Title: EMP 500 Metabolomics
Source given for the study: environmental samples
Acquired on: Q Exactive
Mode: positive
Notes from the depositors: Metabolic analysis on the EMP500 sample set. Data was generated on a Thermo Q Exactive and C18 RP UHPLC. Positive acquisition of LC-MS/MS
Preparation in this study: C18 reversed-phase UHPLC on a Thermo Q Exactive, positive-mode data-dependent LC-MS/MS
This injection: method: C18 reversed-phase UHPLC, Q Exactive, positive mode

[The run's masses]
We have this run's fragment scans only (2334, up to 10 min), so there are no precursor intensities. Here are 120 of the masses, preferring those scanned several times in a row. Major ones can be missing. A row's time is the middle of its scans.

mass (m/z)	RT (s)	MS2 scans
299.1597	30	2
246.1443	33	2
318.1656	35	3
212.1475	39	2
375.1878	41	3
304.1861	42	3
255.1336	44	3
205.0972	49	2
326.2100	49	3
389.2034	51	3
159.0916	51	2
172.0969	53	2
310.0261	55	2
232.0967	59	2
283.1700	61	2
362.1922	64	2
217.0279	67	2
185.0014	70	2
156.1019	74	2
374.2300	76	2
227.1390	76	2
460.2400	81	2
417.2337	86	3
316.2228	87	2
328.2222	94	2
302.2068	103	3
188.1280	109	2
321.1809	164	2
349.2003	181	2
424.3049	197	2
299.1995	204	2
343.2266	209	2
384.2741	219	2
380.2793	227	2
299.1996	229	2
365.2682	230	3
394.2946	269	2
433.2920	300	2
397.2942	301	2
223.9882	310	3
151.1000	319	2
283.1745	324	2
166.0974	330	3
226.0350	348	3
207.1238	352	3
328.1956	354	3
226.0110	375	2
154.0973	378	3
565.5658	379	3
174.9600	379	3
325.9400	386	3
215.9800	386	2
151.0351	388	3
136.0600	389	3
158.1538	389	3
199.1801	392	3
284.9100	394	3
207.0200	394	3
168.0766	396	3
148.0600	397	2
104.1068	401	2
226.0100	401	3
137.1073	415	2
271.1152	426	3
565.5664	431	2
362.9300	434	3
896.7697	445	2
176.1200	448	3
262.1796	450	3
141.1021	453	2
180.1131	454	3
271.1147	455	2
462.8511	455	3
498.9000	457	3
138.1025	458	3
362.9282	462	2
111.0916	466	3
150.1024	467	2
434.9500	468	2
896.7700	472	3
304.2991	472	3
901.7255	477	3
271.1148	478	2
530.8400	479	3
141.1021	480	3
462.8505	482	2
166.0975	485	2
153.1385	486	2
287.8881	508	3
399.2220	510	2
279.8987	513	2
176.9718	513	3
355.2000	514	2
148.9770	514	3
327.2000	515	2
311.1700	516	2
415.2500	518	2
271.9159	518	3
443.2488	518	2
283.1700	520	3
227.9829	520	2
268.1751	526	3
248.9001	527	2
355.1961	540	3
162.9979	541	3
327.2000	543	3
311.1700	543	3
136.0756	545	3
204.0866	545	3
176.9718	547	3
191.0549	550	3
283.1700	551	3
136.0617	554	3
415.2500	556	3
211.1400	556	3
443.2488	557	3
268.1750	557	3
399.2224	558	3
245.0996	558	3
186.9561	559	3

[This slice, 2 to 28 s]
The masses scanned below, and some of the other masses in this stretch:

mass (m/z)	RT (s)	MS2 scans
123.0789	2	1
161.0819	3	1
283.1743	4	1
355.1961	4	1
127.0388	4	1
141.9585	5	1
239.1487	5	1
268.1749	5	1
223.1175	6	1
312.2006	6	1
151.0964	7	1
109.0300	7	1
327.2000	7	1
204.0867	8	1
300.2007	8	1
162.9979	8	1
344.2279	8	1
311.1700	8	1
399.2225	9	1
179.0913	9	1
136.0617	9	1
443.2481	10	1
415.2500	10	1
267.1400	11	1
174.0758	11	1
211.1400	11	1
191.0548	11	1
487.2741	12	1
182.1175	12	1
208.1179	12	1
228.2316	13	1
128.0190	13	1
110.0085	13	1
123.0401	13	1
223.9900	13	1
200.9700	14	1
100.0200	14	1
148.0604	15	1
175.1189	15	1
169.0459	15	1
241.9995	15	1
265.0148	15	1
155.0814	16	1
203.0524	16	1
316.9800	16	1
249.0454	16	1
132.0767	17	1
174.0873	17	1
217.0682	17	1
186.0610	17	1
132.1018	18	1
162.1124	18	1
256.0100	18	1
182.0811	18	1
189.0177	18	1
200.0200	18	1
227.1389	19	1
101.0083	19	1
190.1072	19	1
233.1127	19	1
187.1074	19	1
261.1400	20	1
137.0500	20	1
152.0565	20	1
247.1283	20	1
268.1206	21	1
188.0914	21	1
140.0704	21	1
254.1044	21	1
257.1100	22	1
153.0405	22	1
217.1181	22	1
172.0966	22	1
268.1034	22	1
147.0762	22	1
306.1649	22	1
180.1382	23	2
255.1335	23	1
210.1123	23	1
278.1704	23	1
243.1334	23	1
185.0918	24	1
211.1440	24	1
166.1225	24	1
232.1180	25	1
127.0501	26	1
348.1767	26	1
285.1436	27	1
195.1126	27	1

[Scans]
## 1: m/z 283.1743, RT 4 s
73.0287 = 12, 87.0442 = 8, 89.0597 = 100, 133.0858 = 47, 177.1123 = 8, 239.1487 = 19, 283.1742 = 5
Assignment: Neutral formula C12H26O7 ([M+H]+); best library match Hexaethylene glycol, SMILES OCCOCCOCCOCCOCCOCCO. Regioisomers cannot be ruled out by MS2.
Fragment ions: 87.0442 = C4H7O2+; 89.0597 = C4H9O2+; 133.0858 = C6H13O3+; 177.1123 = C8H17O4+; 239.1487 = C10H23O6+ (loss of C2H4O); 283.1742 = precursor

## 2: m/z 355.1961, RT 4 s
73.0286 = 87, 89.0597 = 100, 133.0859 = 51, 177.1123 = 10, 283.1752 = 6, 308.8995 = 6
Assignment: C15H31O9+; most likely C15H30O9 as [M+H]+. No structure assigned. Likely class: Carboxylic acids and derivatives.
Fragment ions: 73.0286 = C3H5O2+; 89.0597 = C4H9O2+; 133.0859 = C6H13O3+; 177.1123 = C8H17O4+; 283.1752 = C12H27O7+ (loss of C3H4O2)
Structure candidates for C15H30O9 [M+H]+, most likely first: 22% O=COCCOCCOCCOCCOCCOCCOCCO (in silico); 78% none of these

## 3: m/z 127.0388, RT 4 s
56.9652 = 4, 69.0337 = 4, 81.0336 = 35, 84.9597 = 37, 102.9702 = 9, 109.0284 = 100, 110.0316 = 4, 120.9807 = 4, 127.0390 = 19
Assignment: Ion formula C6H7O3+; adduct and structure open.
Fragment ions: 81.0336 = C5H5O+ (loss of CH2O2); 109.0284 = C6H5O2+ (loss of H2O); 127.0390 = precursor

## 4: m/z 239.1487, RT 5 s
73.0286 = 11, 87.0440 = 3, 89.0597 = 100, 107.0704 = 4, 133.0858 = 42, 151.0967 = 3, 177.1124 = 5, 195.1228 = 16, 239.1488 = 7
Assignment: Ion formula C10H23O6+; adduct and structure open. Likely class: Organooxygen compounds. May be an in-source fragment.
Fragment ions: 73.0286 = C3H5O2+; 89.0597 = C4H9O2+; 107.0704 = C4H11O3+; 133.0858 = C6H13O3+; 177.1124 = C8H17O4+ (loss of C2H6O2); 195.1228 = C8H19O5+ (loss of C2H4O); 239.1488 = precursor

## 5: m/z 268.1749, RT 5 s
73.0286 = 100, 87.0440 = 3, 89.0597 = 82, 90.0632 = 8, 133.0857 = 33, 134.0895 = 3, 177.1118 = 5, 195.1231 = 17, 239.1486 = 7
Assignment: C11H26NO6+; most likely C11H22O6 as [M+NH4]+. No structure assigned.
Fragment ions: 73.0286 = C3H5O2+; 89.0597 = C4H9O2+; 133.0857 = C6H13O3+; 177.1118 = C8H17O4+ (loss of C3H9NO2); 195.1231 = C8H19O5+ (loss of C3H7NO); 239.1486 = C10H23O6+ (loss of CH3N)
Structure candidates for C11H22O6 [M+NH4]+, most likely first: 10% CCOCCOCCOCCOCCOC=O (in silico); 9% 3-[2-[2-[2-(2-hydroxyethoxy)ethoxy]ethoxy]ethoxy]propanal, O=CCCOCCOCCOCCOCCO; 4% 2-[2-[2-[2-(oxiran-2-ylmethoxy)ethoxy]ethoxy]ethoxy]ethanol, OCCOCCOCCOCCOCC1CO1; 77% none of these

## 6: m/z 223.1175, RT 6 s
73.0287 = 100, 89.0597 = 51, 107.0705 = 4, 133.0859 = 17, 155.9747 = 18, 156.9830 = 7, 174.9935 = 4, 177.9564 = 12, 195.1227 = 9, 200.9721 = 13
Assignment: C9H19O6+; most likely C9H18O6 as [M+H]+. No structure assigned. Likely class: Carboxylic acids and derivatives.
Fragment ions: 73.0287 = C3H5O2+; 89.0597 = C4H9O2+; 133.0859 = C6H13O3+ (loss of C3H6O3); 195.1227 = C8H19O5+ (loss of CO)
Structure candidates for C9H18O6 [M+H]+, most likely first: 63% 2-[2-[2-(2-hydroxyethoxy)ethoxy]ethoxy]ethyl formate, O=COCCOCCOCCOCCO; 37% none of these

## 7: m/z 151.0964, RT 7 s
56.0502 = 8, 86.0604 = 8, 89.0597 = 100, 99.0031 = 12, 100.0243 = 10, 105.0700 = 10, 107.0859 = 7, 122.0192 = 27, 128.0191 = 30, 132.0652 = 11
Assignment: C6H15O4+; most likely C6H14O4 as [M+H]+. No structure assigned.
Fragment ions: 89.0597 = C4H9O2+ (loss of C2H6O2)
Structure candidates for C6H14O4 [M+H]+, most likely first: 56% Triethylene glycol, OCCOCCOCCO; 44% none of these

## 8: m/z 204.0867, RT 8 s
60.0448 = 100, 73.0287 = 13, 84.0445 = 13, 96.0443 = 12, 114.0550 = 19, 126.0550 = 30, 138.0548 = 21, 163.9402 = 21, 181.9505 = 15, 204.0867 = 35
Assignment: Ion formula C8H14NO5+; adduct and structure open.
Fragment ions: 60.0448 = C2H6NO+; 73.0287 = C3H5O2+; 84.0445 = C4H6NO+; 96.0443 = C5H6NO+; 114.0550 = C5H8NO2+ (loss of C3H6O3); 126.0550 = C6H8NO2+ (loss of C2H6O3); 138.0548 = C7H8NO2+; 204.0867 = precursor

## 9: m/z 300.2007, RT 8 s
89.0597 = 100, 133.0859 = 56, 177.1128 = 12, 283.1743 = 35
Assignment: [M+NH4]+ of C12H26O7: Hexaethylene glycol, OCCOCCOCCOCCOCCOCCO. Likely class: Organooxygen compounds.
Fragment ions: 89.0597 = C4H9O2+; 133.0859 = C6H13O3+; 283.1743 = C12H27O7+ (loss of NH3)
Structure candidates for C12H26O7 [M+NH4]+, most likely first: 95% Hexaethylene glycol, OCCOCCOCCOCCOCCOCCO; 5% none of these

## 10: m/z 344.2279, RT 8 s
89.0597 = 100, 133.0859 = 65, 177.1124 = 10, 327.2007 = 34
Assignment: [M+NH4]+ of C14H30O8: heptaethylene glycol, OCCOCCOCCOCCOCCOCCOCCO. Likely class: Organooxygen compounds.
Fragment ions: 89.0597 = C4H9O2+; 133.0859 = C6H13O3+; 177.1124 = C8H17O4+; 327.2007 = C14H31O8+ (loss of NH3)
Structure candidates for C14H30O8 [M+NH4]+, most likely first: 95% heptaethylene glycol, OCCOCCOCCOCCOCCOCCOCCO; 5% none of these

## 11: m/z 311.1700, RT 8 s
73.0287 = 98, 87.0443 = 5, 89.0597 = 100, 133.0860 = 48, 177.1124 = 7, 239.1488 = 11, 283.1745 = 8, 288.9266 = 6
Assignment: C13H27O8+; most likely C13H26O8 as [M+H]+. No structure assigned. Likely class: Carboxylic acids and derivatives.
Fragment ions: 73.0287 = C3H5O2+; 87.0443 = C4H7O2+; 89.0597 = C4H9O2+; 133.0860 = C6H13O3+; 177.1124 = C8H17O4+; 239.1488 = C10H23O6+ (loss of C3H4O2); 283.1745 = C12H27O7+ (loss of CO)
Structure candidates for C13H26O8 [M+H]+, most likely first: 58% O=COCCOCCOCCOCCOCCOCCO; 3% O=C(O)CCOCCOCCOCCOCCOCCO; 39% none of these

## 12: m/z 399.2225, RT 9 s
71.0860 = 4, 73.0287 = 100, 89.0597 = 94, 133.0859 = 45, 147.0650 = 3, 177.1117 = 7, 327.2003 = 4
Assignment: C17H35O10+; most likely C17H34O10 as [M+H]+. No structure assigned.
Fragment ions: 71.0860 = C5H11+; 73.0287 = C3H5O2+; 89.0597 = C4H9O2+; 133.0859 = C6H13O3+; 177.1117 = C8H17O4+; 327.2003 = C14H31O8+ (loss of C3H4O2)
Structure candidates for C17H34O10 [M+H]+, most likely first: 17% O=COCCOCCOCCOCCOCCOCCOCCOCCO (in silico); 15% O=C(O)CCOCCOCCOCCOCCOCCOCCOCCO; 68% none of these

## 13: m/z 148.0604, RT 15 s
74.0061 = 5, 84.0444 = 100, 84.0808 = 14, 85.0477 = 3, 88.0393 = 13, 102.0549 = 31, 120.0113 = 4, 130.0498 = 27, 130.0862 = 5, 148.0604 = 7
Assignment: [M+H]+, C5H9NO4, NC(CCC(=O)O)C(=O)O, glutamic acid [level 2].
Fragment ions: 84.0444 = C4H6NO+ (loss of CH2O2 + H2O); 102.0549 = C4H8NO2+ (loss of CH2O2); 130.0498 = C5H8NO3+ (loss of H2O); 148.0604 = precursor

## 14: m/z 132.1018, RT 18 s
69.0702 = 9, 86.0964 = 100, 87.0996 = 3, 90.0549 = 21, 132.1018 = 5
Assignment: C6H14NO2+; most likely C6H13NO2 as [M+H]+. No structure assigned. Likely class: Carboxylic acids and derivatives.
Fragment ions: 69.0702 = C5H9+ (loss of CH5NO2); 86.0964 = C5H12N+ (loss of CH2O2); 90.0549 = C3H8NO2+ (loss of C3H6); 132.1018 = precursor
Structure candidates for C6H13NO2 [M+H]+, most likely first: 28% Leucine, CC(C)CC(N)C(=O)O; 6% Isoleucine, CCC(C)C(N)C(=O)O; 66% none of these

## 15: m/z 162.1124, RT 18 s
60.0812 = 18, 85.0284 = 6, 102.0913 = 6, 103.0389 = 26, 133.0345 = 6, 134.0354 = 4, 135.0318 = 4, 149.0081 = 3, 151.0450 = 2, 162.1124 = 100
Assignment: Ion formula C7H16NO3+; adduct and structure open. Likely class: Organonitrogen compounds.
Fragment ions: 60.0812 = C3H10N+; 85.0284 = C4H5O2+; 102.0913 = C5H12NO+ (loss of C2H4O2); 103.0389 = C4H7O3+ (loss of C3H9N); 162.1124 = precursor

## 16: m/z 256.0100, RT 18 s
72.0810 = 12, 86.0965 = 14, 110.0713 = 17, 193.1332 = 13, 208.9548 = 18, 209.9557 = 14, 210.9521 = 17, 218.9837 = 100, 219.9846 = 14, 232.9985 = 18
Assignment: Neutral losses: C2H7N to 210.9521.

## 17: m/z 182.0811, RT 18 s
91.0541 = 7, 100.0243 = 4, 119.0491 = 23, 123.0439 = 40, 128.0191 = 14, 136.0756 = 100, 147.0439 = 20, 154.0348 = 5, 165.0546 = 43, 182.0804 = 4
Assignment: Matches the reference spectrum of Tyrosine. Formula C9H11NO3, ion [M+H]+, structure NC(Cc1ccc(O)cc1)C(=O)O.
Fragment ions: 91.0541 = C7H7+ (loss of C2H5NO3); 119.0491 = C8H7O+ (loss of CH5NO2); 123.0439 = C7H7O2+ (loss of C2H5NO); 136.0756 = C8H10NO+ (loss of CH2O2); 147.0439 = C9H7O2+ (loss of H2O + NH3); 165.0546 = C9H9O3+ (loss of NH3); 182.0804 = precursor

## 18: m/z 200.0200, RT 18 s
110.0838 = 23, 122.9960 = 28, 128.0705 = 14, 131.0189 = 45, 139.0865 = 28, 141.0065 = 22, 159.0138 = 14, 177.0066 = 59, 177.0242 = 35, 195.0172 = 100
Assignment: No confident match or formula.

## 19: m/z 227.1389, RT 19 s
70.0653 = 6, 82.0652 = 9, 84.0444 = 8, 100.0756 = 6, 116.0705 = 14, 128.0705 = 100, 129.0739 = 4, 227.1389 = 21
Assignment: C11H19N2O3+; most likely C11H18N2O3 as [M+H]+. No structure assigned.
Fragment ions: 70.0653 = C4H8N+; 82.0652 = C5H8N+; 84.0444 = C4H6NO+; 100.0756 = C5H10NO+; 116.0705 = C5H10NO2+; 128.0705 = C6H10NO2+ (loss of C5H9NO); 227.1389 = precursor
Structure candidates for C11H18N2O3 [M+H]+, most likely first: 18% O=C(CCN1CCCC1C(=O)O)NC1CC1; 82% none of these

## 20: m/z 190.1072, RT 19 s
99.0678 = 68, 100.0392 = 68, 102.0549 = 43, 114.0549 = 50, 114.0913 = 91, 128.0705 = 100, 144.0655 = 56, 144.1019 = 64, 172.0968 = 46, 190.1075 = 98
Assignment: Ion formula C8H16NO4+; adduct and structure open.
Fragment ions: 100.0392 = C4H6NO2+ (loss of C4H10O2); 102.0549 = C4H8NO2+ (loss of C4H8O2); 114.0549 = C5H8NO2+ (loss of C3H8O2); 114.0913 = C6H12NO+ (loss of C2H4O3); 128.0705 = C6H10NO2+ (loss of C2H6O2); 144.0655 = C6H10NO3+ (loss of C2H6O); 144.1019 = C7H14NO2+ (loss of CH2O2); 172.0968 = C8H14NO3+ (loss of H2O); 190.1075 = precursor

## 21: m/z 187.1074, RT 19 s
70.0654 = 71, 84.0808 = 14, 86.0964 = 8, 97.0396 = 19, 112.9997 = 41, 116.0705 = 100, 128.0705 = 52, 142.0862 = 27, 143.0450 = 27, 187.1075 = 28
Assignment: C8H15N2O3+; most likely C8H14N2O3 as [M+H]+. No structure assigned. Likely class: Carboxylic acids and derivatives.
Fragment ions: 70.0654 = C4H8N+; 84.0808 = C5H10N+; 86.0964 = C5H12N+; 97.0396 = C4H5N2O+ (loss of C4H10O2); 116.0705 = C5H10NO2+ (loss of C3H5NO); 128.0705 = C6H10NO2+ (loss of C2H5NO); 142.0862 = C7H12NO2+ (loss of CH3NO); 143.0450 = C5H7N2O3+ (loss of C3H8); 187.1075 = precursor
Structure candidates for C8H14N2O3 [M+H]+, most likely first: 47% Alanyl-proline, CC(N)C(=O)N1CCCC1C(=O)O; 4% 1-[2-(methylamino)acetyl]pyrrolidine-2-carboxylic acid, CNCC(=O)N1CCCC1C(=O)O; 49% none of these

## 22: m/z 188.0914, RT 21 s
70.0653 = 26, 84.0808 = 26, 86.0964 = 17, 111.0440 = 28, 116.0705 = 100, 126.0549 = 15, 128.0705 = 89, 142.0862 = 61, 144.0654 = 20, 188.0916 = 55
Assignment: Ion formula C8H14NO4+; adduct and structure open.
Fragment ions: 70.0653 = C4H8N+; 84.0808 = C5H10N+; 86.0964 = C5H12N+; 111.0440 = C6H7O2+ (loss of C2H7NO2); 116.0705 = C5H10NO2+ (loss of C3H4O2); 126.0549 = C6H8NO2+ (loss of C2H6O2); 128.0705 = C6H10NO2+ (loss of C2H4O2); 142.0862 = C7H12NO2+ (loss of CH2O2); 144.0654 = C6H10NO3+ (loss of C2H4O); 188.0916 = precursor

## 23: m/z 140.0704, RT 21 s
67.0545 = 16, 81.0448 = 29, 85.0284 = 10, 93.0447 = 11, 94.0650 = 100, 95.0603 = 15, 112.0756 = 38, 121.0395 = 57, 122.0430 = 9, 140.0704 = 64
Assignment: Ion formula C7H10NO2+; adduct and structure open.
Fragment ions: 67.0545 = C5H7+ (loss of C2H3NO2); 85.0284 = C4H5O2+ (loss of C3H5N); 94.0650 = C6H8N+ (loss of CH2O2); 112.0756 = C6H10NO+ (loss of CO); 140.0704 = precursor

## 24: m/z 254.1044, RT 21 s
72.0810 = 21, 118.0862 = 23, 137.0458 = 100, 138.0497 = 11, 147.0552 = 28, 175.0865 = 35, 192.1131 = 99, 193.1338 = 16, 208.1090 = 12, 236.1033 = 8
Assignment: Small ions: 118.0862 C5H12NO2+, 72.0810 C4H10N+.

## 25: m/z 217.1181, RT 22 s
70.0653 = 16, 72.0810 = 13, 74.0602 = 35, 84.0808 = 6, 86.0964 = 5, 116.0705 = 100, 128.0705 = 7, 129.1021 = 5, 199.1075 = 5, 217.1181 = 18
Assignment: Neutral formula C9H16N2O4 ([M+H]+); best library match H-thr-pro-oh, SMILES CC(O)C(N)C(=O)N1CCCC1C(=O)O.
Fragment ions: 70.0653 = C4H8N+ pyrrolinium (proline/pyrrolidine immonium); 72.0810 = C4H10N+; 74.0602 = C3H8NO+; 84.0808 = C5H10N+; 86.0964 = C5H12N+; 116.0705 = C5H10NO2+; 128.0705 = C6H10NO2+ (loss of C3H7NO2); 129.1021 = C6H13N2O+ (loss of C3H4O3); 199.1075 = C9H15N2O3+ (loss of H2O); 217.1181 = precursor

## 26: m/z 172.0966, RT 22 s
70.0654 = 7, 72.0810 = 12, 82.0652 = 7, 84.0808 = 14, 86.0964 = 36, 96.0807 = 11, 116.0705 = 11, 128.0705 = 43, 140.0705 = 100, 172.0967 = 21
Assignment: Ion formula C8H14NO3+; adduct and structure open.
Fragment ions: 70.0654 = C4H8N+; 72.0810 = C4H10N+; 82.0652 = C5H8N+ (loss of C3H6O3); 84.0808 = C5H10N+ (loss of C3H4O3); 86.0964 = C5H12N+ (loss of C3H2O3); 96.0807 = C6H10N+ (loss of C2H4O3); 116.0705 = C5H10NO2+ (loss of C3H4O); 128.0705 = C6H10NO2+ (loss of C2H4O); 140.0705 = C7H10NO2+ (loss of CH4O); 172.0967 = precursor

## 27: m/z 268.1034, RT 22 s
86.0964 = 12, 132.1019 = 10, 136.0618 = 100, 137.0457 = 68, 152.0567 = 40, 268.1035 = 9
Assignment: Likely Adenosine, Nc1ncnc2c1ncn2C1OC(CO)C(O)C1O (C10H13N5O4, [M+H]+). Likely class: Purine nucleosides.
Fragment ions: 136.0618 = C5H6N5+ protonated adenine; 137.0457 = C5H5N4O+; 152.0567 = C5H6N5O+; 268.1035 = precursor
Structure candidates for C10H13N5O4 [M+H]+, most likely first: 79% Adenosine, Nc1ncnc2c1ncn2C1OC(CO)C(O)C1O; 21% none of these

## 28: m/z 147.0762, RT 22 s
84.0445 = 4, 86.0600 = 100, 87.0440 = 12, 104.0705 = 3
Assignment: Ion formula C5H11N2O3+; adduct and structure open.
Fragment ions: 84.0445 = C4H6NO+ (loss of CH5NO2); 86.0600 = C4H8NO+ (loss of CH3NO2); 87.0440 = C4H7O2+ (loss of CH4N2O)

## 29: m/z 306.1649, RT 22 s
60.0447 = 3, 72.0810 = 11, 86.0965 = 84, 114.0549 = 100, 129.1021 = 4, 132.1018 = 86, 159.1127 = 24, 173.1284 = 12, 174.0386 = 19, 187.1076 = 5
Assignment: C12H24N3O6+; most likely C12H23N3O6 as [M+H]+. No structure assigned. This scan alone may not settle the call.
Fragment ions: 72.0810 = C4H10N+; 86.0965 = C5H12N+; 114.0549 = C5H8NO2+; 129.1021 = C6H13N2O+; 132.1018 = C6H14NO2+; 159.1127 = C7H15N2O2+; 173.1284 = C8H17N2O2+; 187.1076 = C8H15N2O3+
Structure candidates for C12H23N3O6 [M+H]+, most likely first: 6% Ser-Leu-Ser, CC(C)CC(NC(=O)C(N)CO)C(=O)NC(CO)C(=O)O; 5% Ser-Ile-Ser, CCC(C)C(NC(=O)C(N)CO)C(=O)NC(CO)C(=O)O; 89% none of these

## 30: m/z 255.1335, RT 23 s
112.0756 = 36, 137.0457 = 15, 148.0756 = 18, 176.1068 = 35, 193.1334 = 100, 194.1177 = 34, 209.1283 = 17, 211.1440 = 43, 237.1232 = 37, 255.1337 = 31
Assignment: C12H19N2O4+; most likely C12H18N2O4 as [M+H]+. No structure assigned.
Fragment ions: 112.0756 = C6H10NO+; 148.0756 = C9H10NO+; 176.1068 = C11H14NO+ (loss of CH5NO3); 193.1334 = C11H17N2O+ (loss of CH2O3); 194.1177 = C11H16NO2+ (loss of CH3NO2); 209.1283 = C11H17N2O2+ (loss of CH2O2); 211.1440 = C11H19N2O2+ (loss of CO2); 237.1232 = C12H17N2O3+ (loss of H2O); 255.1337 = precursor

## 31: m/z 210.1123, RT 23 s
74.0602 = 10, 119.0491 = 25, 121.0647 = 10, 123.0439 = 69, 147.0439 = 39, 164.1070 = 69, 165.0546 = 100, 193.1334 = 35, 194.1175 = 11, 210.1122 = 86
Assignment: C11H16NO3+; most likely C11H15NO3 as [M+H]+. No structure assigned. Likely class: Carboxylic acids and derivatives.
Fragment ions: 74.0602 = C3H8NO+; 119.0491 = C8H7O+ (loss of C3H9NO2); 121.0647 = C8H9O+ (loss of C3H7NO2); 123.0439 = C7H7O2+ (loss of C4H9NO); 147.0439 = C9H7O2+; 164.1070 = C10H14NO+ (loss of CH2O2); 165.0546 = C9H9O3+ (loss of C2H7N); 210.1122 = precursor
Structure candidates for C11H15NO3 [M+H]+, most likely first: 24% CN(C)C(Cc1ccc(O)cc1)C(=O)O; 76% none of these

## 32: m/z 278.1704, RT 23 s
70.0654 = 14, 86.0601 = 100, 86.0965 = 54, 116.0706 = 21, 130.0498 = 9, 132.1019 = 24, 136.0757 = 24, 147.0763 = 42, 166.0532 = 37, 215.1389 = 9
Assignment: Ion formula C11H24N3O5+; adduct and structure open. Another ion of the same compound would help confirm this.
Fragment ions: 70.0654 = C4H8N+; 86.0601 = C4H8NO+; 86.0965 = C5H12N+; 116.0706 = C5H10NO2+; 130.0498 = C5H8NO3+; 132.1019 = C6H14NO2+; 136.0757 = C8H10NO+; 147.0763 = C5H11N2O3+; 215.1389 = C10H19N2O3+ (loss of CH5NO2)

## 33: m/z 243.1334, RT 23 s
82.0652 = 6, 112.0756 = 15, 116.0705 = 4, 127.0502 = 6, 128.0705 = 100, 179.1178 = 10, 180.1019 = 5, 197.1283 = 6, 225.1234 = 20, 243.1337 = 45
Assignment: C11H19N2O4+; most likely C11H18N2O4 as [M+H]+. No structure assigned. Likely class: Carboxylic acids and derivatives.
Fragment ions: 82.0652 = C5H8N+; 112.0756 = C6H10NO+; 127.0502 = C5H7N2O2+; 128.0705 = C6H10NO2+; 179.1178 = C10H15N2O+ (loss of CH2O2 + H2O); 180.1019 = C10H14NO2+ (loss of CH5NO2); 197.1283 = C10H17N2O2+ (loss of CH2O2); 225.1234 = C11H17N2O3+ (loss of H2O); 243.1337 = precursor

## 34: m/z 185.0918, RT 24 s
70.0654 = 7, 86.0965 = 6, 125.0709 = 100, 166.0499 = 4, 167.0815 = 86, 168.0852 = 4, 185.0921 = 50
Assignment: C8H13N2O3+; most likely C8H12N2O3 as [M+H]+. No structure assigned.
Fragment ions: 70.0654 = C4H8N+; 86.0965 = C5H12N+ (loss of C3HNO3); 125.0709 = C6H9N2O+ (loss of C2H4O2); 167.0815 = C8H11N2O2+ (loss of H2O); 185.0921 = precursor

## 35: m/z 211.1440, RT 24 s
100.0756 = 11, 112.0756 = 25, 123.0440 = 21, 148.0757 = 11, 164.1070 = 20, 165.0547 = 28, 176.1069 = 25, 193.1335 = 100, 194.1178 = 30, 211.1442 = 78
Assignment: Ion formula C11H19N2O2+; adduct and structure open.
Fragment ions: 100.0756 = C5H10NO+; 112.0756 = C6H10NO+ (loss of C5H9NO); 123.0440 = C7H7O2+ (loss of C4H12N2); 148.0757 = C9H10NO+; 164.1070 = C10H14NO+ (loss of CH5NO); 176.1069 = C11H14NO+ (loss of H2O + NH3); 193.1335 = C11H17N2O+ (loss of H2O); 194.1178 = C11H16NO2+ (loss of NH3); 211.1442 = precursor

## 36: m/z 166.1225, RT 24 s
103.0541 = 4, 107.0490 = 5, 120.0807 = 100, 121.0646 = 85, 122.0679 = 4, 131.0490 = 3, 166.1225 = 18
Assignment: Ion formula C10H16NO+; adduct and structure open.
Fragment ions: 103.0541 = C8H7+; 107.0490 = C7H7O+ (loss of C3H9N); 120.0807 = C8H10N+ (loss of C2H6O); 121.0646 = C8H9O+ (loss of C2H7N); 166.1225 = precursor

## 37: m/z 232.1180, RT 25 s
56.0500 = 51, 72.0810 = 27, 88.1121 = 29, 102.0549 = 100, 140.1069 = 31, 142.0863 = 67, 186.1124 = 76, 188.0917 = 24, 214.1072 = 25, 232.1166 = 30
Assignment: C10H18NO5+; most likely C10H17NO5 as [M+H]+. No structure assigned. Likely class: Carboxylic acids and derivatives.
Fragment ions: 56.0500 = C3H6N+; 72.0810 = C4H10N+; 88.1121 = C5H14N+; 102.0549 = C4H8NO2+; 140.1069 = C8H14NO+ (loss of C2H4O4); 142.0863 = C7H12NO2+ (loss of C3H6O3); 186.1124 = C9H16NO3+ (loss of CH2O2); 188.0917 = C8H14NO4+ (loss of C2H4O); 214.1072 = C10H16NO4+ (loss of H2O); 232.1166 = precursor
Structure candidates for C10H17NO5 [M+H]+, most likely first: 6% CCC(C)C(=O)C(=O)NC(C(=O)O)C(C)O (in silico); 4% CC(C)CC(=O)C(=O)NC(C(=O)O)C(C)O (in silico); 90% none of these

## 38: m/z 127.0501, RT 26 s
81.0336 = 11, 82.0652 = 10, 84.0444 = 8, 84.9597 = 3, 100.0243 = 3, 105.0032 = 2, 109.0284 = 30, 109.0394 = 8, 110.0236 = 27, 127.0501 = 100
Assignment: Likely Thymine, Cc1cnc(O)nc1O (C5H6N2O2, [M+H]+).

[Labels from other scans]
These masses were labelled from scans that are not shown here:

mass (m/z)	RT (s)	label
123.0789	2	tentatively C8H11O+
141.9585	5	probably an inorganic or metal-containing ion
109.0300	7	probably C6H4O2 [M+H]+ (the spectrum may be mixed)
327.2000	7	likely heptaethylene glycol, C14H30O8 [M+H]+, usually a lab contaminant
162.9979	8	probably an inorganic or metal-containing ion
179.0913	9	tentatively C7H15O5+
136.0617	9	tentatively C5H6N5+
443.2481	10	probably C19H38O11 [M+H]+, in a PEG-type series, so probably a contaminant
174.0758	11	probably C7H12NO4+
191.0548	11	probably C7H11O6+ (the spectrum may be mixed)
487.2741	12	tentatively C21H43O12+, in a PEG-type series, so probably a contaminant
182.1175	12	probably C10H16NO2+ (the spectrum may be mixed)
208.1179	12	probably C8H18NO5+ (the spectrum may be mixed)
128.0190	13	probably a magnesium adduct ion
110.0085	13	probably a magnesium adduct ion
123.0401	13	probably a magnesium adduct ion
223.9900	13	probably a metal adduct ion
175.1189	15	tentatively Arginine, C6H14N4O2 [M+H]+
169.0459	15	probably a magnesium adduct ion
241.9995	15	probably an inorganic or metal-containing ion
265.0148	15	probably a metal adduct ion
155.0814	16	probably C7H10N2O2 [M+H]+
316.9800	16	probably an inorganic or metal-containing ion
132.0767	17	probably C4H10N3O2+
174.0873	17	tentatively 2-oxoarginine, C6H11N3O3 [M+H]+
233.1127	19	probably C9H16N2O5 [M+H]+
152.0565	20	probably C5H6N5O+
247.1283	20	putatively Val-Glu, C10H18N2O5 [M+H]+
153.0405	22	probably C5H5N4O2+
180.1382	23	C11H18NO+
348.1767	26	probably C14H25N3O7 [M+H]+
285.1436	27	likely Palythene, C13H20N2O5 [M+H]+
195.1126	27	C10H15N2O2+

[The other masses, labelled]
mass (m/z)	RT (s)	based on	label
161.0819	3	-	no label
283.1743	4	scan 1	putatively Hexaethylene glycol, C12H26O7 [M+H]+, usually a lab contaminant
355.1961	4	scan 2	probably C15H30O9 [M+H]+, in a PEG-type series, so probably a contaminant
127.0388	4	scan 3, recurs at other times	C6H7O3+ (perhaps background, or a peak's tail)
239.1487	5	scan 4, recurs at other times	C10H23O6+ (perhaps background, or a peak's tail)
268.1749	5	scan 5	probably C11H22O6 [M+NH4]+
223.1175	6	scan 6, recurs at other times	probably C9H18O6 [M+H]+ (perhaps background, or a peak's tail)
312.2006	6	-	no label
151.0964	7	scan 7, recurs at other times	probably C6H14O4 [M+H]+ (perhaps background, or a peak's tail)
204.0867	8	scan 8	C8H14NO5+
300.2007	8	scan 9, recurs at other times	Hexaethylene glycol, C12H26O7 [M+NH4]+, usually a lab contaminant (perhaps background, or a peak's tail)
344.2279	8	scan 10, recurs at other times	heptaethylene glycol, C14H30O8 [M+NH4]+, usually a lab contaminant (perhaps background, or a peak's tail)
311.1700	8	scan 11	probably C13H26O8 [M+H]+, in a PEG-type series, so probably a contaminant
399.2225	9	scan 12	probably C17H34O10 [M+H]+, in a PEG-type series, so probably a contaminant
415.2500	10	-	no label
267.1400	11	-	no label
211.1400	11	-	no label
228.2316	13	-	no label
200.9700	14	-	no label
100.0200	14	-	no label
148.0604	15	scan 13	putatively glutamic acid, C5H9NO4 [M+H]+
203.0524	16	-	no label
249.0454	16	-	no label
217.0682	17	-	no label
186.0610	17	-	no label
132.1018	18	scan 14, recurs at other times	probably C6H13NO2 [M+H]+ (perhaps background, or a peak's tail)
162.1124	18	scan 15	C7H16NO3+
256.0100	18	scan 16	no label
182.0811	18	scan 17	putatively Tyrosine, C9H11NO3 [M+H]+
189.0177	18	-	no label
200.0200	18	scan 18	no label
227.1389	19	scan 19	probably C11H18N2O3 [M+H]+
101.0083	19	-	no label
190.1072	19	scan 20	C8H16NO4+
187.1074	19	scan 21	probably C8H14N2O3 [M+H]+
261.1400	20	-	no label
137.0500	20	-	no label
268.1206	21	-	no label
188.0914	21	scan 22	C8H14NO4+
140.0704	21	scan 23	C7H10NO2+
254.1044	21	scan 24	no label
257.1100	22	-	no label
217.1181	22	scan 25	putatively H-thr-pro-oh, C9H16N2O4 [M+H]+
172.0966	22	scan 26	C8H14NO3+
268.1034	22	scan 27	likely Adenosine, C10H13N5O4 [M+H]+
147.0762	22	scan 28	C5H11N2O3+
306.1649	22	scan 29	probably C12H23N3O6 [M+H]+
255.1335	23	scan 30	probably C12H18N2O4 [M+H]+
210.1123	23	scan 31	probably C11H15NO3 [M+H]+
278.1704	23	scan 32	probably C11H24N3O5+
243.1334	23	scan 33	probably C11H18N2O4 [M+H]+
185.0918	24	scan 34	probably C8H12N2O3 [M+H]+
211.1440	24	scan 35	C11H19N2O2+
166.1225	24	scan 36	C10H16NO+
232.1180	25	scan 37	probably C10H17NO5 [M+H]+
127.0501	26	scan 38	likely Thymine, C5H6N2O2 [M+H]+